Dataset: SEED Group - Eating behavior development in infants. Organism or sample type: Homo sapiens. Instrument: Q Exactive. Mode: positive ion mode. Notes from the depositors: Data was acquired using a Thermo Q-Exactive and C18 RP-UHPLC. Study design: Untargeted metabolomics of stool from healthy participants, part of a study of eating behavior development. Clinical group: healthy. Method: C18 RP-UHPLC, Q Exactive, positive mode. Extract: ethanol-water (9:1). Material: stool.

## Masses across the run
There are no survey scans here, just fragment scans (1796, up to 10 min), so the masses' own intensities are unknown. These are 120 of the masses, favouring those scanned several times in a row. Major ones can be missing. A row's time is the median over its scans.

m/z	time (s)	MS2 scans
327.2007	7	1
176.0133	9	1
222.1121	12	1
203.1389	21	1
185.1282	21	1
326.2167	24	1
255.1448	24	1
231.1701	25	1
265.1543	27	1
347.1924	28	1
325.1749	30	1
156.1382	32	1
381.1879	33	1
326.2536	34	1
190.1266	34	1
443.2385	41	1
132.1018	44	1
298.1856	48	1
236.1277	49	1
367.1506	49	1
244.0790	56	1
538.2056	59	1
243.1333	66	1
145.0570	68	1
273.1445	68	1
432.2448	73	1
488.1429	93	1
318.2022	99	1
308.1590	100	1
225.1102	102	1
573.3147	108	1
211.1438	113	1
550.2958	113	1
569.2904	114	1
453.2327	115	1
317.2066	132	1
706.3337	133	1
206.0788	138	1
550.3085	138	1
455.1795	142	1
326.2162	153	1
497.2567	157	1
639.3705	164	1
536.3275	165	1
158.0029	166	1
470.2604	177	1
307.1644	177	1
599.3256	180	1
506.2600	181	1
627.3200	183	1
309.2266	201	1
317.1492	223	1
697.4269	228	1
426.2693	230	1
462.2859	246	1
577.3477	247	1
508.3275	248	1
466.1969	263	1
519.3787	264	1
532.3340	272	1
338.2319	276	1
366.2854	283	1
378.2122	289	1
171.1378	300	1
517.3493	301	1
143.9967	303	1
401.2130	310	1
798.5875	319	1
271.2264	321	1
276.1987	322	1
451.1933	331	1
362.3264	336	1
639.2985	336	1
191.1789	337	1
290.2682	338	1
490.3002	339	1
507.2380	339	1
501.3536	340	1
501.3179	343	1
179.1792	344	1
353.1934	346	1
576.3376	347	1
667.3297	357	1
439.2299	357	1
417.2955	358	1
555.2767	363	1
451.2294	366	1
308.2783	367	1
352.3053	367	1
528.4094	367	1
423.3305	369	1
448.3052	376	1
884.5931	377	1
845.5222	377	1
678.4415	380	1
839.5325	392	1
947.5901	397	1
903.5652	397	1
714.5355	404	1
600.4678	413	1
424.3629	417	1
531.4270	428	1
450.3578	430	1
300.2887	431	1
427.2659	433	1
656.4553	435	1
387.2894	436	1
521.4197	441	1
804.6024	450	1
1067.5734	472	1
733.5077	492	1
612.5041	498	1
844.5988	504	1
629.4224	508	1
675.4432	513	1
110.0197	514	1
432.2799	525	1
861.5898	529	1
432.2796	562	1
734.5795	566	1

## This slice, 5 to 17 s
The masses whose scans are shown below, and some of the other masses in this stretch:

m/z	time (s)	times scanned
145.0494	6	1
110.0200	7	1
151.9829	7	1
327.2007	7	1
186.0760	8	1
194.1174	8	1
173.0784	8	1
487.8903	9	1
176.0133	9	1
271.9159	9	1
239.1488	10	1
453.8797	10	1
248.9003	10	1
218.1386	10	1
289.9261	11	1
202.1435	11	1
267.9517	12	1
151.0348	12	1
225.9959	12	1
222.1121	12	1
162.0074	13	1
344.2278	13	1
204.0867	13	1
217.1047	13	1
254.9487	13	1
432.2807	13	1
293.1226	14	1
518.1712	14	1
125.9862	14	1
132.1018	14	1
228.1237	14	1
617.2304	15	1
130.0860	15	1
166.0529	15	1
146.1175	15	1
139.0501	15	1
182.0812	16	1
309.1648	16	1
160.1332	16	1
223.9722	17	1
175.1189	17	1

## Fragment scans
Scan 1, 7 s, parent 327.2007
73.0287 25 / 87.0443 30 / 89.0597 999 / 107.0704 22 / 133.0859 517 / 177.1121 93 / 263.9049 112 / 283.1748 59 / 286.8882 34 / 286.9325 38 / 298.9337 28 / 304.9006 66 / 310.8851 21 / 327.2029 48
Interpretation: C14H30O8, seen as [M+H]+; assigned to heptaethylene glycol, OCCOCCOCCOCCOCCOCCOCCO. Class: Organooxygen compounds.
Candidates for C14H30O8 [M+H]+, with the chance of each: heptaethylene glycol, OCCOCCOCCOCCOCCOCCOCCO: 0.97; something else: 0.03
Peak formulas, by exact mass: 327.2029: C14H31O8+ precursor; 283.1748: C12H27O7+ loss of C2H4O; 177.1121: C8H17O4+; 89.0597: C4H9O2+

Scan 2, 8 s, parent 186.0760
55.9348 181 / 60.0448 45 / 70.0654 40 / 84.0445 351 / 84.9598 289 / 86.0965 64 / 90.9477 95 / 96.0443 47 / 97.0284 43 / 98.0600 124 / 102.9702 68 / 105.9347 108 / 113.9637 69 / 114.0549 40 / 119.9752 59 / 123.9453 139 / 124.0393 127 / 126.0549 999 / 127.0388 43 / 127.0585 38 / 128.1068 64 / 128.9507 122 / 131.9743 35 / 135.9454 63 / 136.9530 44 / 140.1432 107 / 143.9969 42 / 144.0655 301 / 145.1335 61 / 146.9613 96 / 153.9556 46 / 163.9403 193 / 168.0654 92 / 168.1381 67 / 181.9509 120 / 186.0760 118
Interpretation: The ion is C8H12NO4+.
Candidates for C8H13NO5 [M+H-H2O]+, with the chance of each: CC(=O)NC1C2OCC(O2)C(O)C1O: 0.17; something else: 0.83
Peak formulas, by exact mass: 186.0760: C8H12NO4+ precursor; 168.0654: C8H10NO3+ loss of H2O; 144.0655: C6H10NO3+ loss of C2H2O; 127.0388: C6H7O3+ loss of C2H5NO; 126.0549: C6H8NO2+ loss of C2H4O2; 124.0393: C6H6NO2+ loss of C2H6O2; 98.0600: C5H8NO+ loss of C3H4O3; 97.0284: C5H5O2+ loss of C3H7NO2; 96.0443: C5H6NO+ loss of C3H6O3; 86.0965: C5H12N+ loss of C3O4; 84.0445: C4H6NO+; 60.0448: C2H6NO+

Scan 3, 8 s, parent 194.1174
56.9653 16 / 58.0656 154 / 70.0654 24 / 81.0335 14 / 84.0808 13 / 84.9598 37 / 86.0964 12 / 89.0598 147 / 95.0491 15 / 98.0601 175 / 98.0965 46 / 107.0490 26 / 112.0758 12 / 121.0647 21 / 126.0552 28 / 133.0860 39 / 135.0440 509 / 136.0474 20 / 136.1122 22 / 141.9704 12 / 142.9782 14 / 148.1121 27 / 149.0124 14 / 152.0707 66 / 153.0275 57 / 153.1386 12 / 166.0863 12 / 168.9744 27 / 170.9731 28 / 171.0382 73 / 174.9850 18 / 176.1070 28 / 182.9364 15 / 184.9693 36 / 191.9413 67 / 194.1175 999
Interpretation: The ion is C11H16NO2+.
Candidates for C11H16NO2 [M]+, with the chance of each: C[N+](C)(C)CC(=O)c1ccc(O)cc1 (in silico): 0.06; (4-carboxyphenyl)methyl-trimethylazanium, C[N+](C)(C)Cc1ccc(C(=O)O)cc1: 0.04; something else: 0.90
Peak formulas, by exact mass: 194.1175: C11H16NO2+ precursor; 176.1070: C11H14NO+ loss of H2O; 152.0707: C8H10NO2+ loss of C3H6; 148.1121: C10H14N+ loss of CH2O2; 136.1122: C9H14N+ loss of C2H2O2; 135.0440: C8H7O2+ loss of C3H9N; 126.0552: C6H8NO2+ loss of C5H8; 121.0647: C8H9O+ loss of C3H7NO; 107.0490: C7H7O+ loss of C4H9NO; 98.0965: C6H12N+ loss of C5H4O2; 98.0601: C5H8NO+ loss of C6H8O; 70.0654: C4H8N+; 58.0656: C3H8N+

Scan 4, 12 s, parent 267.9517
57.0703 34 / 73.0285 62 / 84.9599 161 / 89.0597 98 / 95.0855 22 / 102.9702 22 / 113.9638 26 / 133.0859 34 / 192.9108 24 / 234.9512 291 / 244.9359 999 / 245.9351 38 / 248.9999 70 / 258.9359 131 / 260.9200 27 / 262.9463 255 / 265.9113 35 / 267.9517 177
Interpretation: Reads as inorganic or metal-containing ion.

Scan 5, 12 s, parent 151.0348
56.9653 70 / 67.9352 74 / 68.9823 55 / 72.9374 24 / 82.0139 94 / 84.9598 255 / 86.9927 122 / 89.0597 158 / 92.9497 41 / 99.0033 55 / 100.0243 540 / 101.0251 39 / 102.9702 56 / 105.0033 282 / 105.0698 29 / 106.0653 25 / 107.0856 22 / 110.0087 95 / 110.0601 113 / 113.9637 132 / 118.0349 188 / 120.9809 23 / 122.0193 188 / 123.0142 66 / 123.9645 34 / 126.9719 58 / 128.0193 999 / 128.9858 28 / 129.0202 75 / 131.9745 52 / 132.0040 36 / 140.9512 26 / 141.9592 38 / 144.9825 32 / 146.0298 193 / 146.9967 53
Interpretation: Likely magnesium adduct ion: MgC5H7N2O2+. This scan alone may not settle the call.

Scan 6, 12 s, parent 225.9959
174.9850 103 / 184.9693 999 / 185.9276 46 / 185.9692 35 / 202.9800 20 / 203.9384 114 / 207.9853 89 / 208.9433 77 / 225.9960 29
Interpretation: Reads as inorganic or metal-containing ion.

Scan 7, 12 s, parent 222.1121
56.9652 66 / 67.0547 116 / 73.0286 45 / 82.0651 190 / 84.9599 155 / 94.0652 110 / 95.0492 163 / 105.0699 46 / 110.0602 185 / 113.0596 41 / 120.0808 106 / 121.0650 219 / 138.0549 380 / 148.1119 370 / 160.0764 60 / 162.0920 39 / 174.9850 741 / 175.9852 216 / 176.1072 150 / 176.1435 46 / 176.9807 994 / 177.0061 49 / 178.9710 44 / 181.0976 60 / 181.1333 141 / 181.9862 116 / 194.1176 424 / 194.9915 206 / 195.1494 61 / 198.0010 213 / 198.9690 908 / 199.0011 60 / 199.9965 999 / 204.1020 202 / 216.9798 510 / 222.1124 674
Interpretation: Ion formula probably C12H16NO3+. This scan alone may not settle the call. Some main peaks are unassigned, so the spectrum may be mixed.

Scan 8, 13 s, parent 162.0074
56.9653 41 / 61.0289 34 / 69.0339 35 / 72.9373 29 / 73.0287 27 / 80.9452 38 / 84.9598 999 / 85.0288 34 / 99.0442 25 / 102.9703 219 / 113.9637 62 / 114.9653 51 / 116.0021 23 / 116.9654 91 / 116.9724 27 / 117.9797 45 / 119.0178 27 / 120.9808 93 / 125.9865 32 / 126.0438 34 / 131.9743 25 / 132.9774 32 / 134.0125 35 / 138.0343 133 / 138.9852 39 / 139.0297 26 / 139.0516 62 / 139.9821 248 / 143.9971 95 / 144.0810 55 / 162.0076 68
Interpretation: Reads as inorganic or metal-containing ion.

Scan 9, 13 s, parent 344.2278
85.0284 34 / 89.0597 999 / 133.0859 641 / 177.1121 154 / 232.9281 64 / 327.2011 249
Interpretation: C14H30O8, seen as [M+NH4]+; assigned to heptaethylene glycol, OCCOCCOCCOCCOCCOCCOCCO. Class: Organooxygen compounds.
Candidates for C14H30O8 [M+NH4]+, with the chance of each: heptaethylene glycol, OCCOCCOCCOCCOCCOCCOCCO: 0.96; something else: 0.04
Peak formulas, by exact mass: 327.2011: C14H31O8+ loss of NH3; 177.1121: C8H17O4+; 89.0597: C4H9O2+

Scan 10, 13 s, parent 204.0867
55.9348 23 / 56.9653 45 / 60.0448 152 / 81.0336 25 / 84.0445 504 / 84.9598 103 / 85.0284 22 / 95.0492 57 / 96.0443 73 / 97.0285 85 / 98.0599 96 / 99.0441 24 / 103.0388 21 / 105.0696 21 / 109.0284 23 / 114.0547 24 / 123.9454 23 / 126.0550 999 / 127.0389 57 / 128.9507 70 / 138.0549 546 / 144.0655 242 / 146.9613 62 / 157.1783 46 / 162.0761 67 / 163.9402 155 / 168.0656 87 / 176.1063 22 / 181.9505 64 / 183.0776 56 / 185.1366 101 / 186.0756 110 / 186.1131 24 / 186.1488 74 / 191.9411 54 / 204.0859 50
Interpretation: Likely N-acetylglucosamine, CC(=O)NC1C(O)OC(CO)C(O)C1O or a close isomer (C8H15NO6, [M+H-H2O]+). Class: Organooxygen compounds.
Candidates for C8H15NO6 [M+H-H2O]+, with the chance of each: N-acetylglucosamine, CC(=O)NC1C(O)OC(CO)C(O)C1O: 0.22; N-Acetyl-D-Mannosamine, CC(=O)NC(C=O)C(O)C(O)C(O)CO: 0.05; something else: 0.73
Peak formulas, by exact mass: 204.0859: C8H14NO5+ precursor; 186.0756: C8H12NO4+ loss of H2O; 168.0656: C8H10NO3+ loss of 2 H2O; 162.0761: C6H12NO4+ loss of C2H2O; 144.0655: C6H10NO3+ loss of C2H4O2; 138.0549: C7H8NO2+; 127.0389: C6H7O3+ loss of C2H7NO2; 126.0550: C6H8NO2+ loss of C2H6O3; 98.0599: C5H8NO+; 97.0285: C5H5O2+; 96.0443: C5H6NO+; 95.0492: C6H7O+; 84.0445: C4H6NO+; 60.0448: C2H6NO+

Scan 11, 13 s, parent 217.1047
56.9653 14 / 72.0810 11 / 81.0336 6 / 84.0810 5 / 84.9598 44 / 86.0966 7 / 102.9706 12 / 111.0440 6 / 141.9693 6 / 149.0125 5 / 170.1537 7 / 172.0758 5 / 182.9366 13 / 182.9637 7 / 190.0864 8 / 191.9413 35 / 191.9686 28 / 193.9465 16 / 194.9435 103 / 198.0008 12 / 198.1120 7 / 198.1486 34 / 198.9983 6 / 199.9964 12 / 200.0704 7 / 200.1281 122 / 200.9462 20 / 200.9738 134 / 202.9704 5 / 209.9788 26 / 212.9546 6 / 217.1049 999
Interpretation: Reads as inorganic or metal-containing ion. This scan alone may not settle the call.

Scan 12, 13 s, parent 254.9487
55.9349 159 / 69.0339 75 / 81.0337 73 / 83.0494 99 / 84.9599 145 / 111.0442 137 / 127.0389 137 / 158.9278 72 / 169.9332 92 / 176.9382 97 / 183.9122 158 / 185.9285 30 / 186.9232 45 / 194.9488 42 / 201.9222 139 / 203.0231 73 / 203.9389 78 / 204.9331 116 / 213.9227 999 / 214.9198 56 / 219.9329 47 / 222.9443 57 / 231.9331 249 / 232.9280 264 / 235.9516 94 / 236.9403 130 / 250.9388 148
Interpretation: Reads as inorganic or metal-containing ion.

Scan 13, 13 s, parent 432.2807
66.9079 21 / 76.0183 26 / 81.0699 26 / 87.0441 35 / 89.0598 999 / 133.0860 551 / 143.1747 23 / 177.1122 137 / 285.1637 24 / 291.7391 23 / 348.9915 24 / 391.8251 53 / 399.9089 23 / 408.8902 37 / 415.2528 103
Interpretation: [M+NH4]+ of C18H38O10, probably Nonaethylene glycol, OCCOCCOCCOCCOCCOCCOCCOCCOCCO. Class: Organooxygen compounds.
Candidates for C18H38O10 [M+NH4]+, with the chance of each: Nonaethylene glycol, OCCOCCOCCOCCOCCOCCOCCOCCOCCO: 0.86; something else: 0.14
Peak formulas, by exact mass: 415.2528: C18H39O10+ loss of NH3; 177.1122: C8H17O4+; 89.0598: C4H9O2+

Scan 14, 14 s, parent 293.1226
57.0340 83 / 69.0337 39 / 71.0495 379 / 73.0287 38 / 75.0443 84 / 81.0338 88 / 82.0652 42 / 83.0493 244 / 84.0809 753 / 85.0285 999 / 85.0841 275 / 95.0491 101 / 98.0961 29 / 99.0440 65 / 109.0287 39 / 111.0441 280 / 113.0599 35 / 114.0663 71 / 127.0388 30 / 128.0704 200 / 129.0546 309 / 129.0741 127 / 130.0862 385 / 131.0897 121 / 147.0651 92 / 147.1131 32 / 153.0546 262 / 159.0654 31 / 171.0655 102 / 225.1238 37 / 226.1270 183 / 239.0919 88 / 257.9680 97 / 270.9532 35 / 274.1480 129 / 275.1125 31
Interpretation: By mass alone: 130.0862 C6H12NO2+, 129.0546 C6H9O3+, 111.0441 C6H7O2+, 99.0440 C5H7O2+, 95.0491 C6H7O+, 85.0285 C4H5O2+, 84.0809 C5H10N+, 83.0493 C5H7O+, 81.0338 C5H5O+, 75.0443 C3H7O2+, 71.0495 C4H7O+, 57.0340 C3H5O+.

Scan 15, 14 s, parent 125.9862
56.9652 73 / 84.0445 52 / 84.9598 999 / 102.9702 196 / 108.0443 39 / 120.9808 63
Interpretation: Likely calcium adduct ion: CaC3H4NO2+.

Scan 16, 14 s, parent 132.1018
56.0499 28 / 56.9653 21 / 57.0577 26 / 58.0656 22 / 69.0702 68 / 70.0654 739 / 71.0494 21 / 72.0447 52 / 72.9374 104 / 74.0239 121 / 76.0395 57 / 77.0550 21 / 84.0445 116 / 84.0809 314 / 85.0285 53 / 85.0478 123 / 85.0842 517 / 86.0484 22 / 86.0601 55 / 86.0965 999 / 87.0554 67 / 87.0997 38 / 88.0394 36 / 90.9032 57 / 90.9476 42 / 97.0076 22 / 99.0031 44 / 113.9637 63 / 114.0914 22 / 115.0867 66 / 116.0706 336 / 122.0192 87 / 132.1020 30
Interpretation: [M+H]+ of C6H13NO2; a weak lead is Leucine, CC(C)CC(N)C(=O)O or something close to it. Class: Carboxylic acids and derivatives.
Peak formulas, by exact mass: 132.1020: C6H14NO2+ precursor; 116.0706: C5H10NO2+ loss of CH4; 86.0965: C5H12N+ loss of CH2O2; 86.0601: C4H8NO+ loss of C2H6O; 84.0809: C5H10N+ loss of CH4O2; 84.0445: C4H6NO+; 76.0395: C2H6NO2+ loss of C4H8; 74.0239: C2H4NO2+ loss of C4H10; 72.0447: C3H6NO+ loss of C3H8O; 70.0654: C4H8N+ loss of C2H6O2; 69.0702: C5H9+ loss of CH5NO2

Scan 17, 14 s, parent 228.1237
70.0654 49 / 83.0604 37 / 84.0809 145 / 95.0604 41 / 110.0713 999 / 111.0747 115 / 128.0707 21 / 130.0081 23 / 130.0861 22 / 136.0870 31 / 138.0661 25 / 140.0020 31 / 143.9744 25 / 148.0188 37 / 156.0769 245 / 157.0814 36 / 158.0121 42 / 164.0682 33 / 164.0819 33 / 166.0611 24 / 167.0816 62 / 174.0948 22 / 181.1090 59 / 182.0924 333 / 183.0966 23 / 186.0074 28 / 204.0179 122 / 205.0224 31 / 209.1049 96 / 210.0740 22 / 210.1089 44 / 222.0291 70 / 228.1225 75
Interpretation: Ion formula probably C11H18NO4+. This scan alone may not settle the call.

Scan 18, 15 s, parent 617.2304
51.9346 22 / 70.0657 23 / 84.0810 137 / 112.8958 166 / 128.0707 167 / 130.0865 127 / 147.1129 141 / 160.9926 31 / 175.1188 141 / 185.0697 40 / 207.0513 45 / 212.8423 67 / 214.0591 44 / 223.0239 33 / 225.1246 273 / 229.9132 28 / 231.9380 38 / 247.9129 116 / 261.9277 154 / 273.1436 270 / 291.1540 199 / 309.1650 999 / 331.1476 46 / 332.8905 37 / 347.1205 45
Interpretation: By mass alone: 147.1129 C6H15N2O2+, 130.0865 C6H12NO2+, 128.0707 C6H10NO2+, 84.0810 C5H10N+.

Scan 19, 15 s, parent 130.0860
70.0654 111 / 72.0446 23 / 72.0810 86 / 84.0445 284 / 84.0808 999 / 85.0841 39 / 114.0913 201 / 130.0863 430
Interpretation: The ion is C6H12NO2+. Class: Carboxylic acids and derivatives.
Peak formulas, by exact mass: 130.0863: C6H12NO2+ precursor; 84.0808: C5H10N+ loss of CH2O2; 84.0445: C4H6NO+ loss of C2H6O; 72.0810: C4H10N+ loss of C2H2O2; 70.0654: C4H8N+ loss of C2H4O2

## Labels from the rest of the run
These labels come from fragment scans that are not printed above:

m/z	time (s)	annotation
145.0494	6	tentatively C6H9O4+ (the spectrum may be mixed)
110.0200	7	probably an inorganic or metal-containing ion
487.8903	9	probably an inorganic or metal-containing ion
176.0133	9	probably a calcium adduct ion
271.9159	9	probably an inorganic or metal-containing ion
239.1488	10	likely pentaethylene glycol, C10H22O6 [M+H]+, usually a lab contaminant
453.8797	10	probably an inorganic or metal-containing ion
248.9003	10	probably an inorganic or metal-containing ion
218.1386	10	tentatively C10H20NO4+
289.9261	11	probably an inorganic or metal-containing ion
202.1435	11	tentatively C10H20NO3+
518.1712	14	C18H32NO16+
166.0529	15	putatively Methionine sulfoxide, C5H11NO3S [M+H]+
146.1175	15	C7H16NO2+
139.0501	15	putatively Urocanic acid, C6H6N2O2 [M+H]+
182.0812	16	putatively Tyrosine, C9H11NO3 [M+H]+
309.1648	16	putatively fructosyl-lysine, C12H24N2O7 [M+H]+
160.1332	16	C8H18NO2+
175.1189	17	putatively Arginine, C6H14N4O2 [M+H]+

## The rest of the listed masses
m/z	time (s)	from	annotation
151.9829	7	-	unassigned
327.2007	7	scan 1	heptaethylene glycol, C14H30O8 [M+H]+, usually a lab contaminant
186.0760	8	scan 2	C8H12NO4+
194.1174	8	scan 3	C11H16NO2+
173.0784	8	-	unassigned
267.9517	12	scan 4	probably an inorganic or metal-containing ion
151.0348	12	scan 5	probably a magnesium adduct ion
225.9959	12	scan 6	probably an inorganic or metal-containing ion
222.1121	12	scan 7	tentatively C12H16NO3+ (the spectrum may be mixed)
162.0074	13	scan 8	probably an inorganic or metal-containing ion
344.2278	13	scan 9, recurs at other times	heptaethylene glycol, C14H30O8 [M+NH4]+, usually a lab contaminant (perhaps background, or a peak's tail)
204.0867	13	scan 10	likely N-acetylglucosamine or an isomer, C8H15NO6 [M+H-H2O]+
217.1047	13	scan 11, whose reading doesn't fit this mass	unassigned
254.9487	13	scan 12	probably an inorganic or metal-containing ion
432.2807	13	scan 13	likely Nonaethylene glycol, C18H38O10 [M+NH4]+, usually a lab contaminant
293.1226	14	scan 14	unassigned
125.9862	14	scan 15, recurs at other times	probably a calcium adduct ion (perhaps background, or a peak's tail)
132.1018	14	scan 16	tentatively Leucine or an isomer, C6H13NO2 [M+H]+
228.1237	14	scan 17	tentatively C11H18NO4+
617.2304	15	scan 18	unassigned
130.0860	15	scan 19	C6H12NO2+
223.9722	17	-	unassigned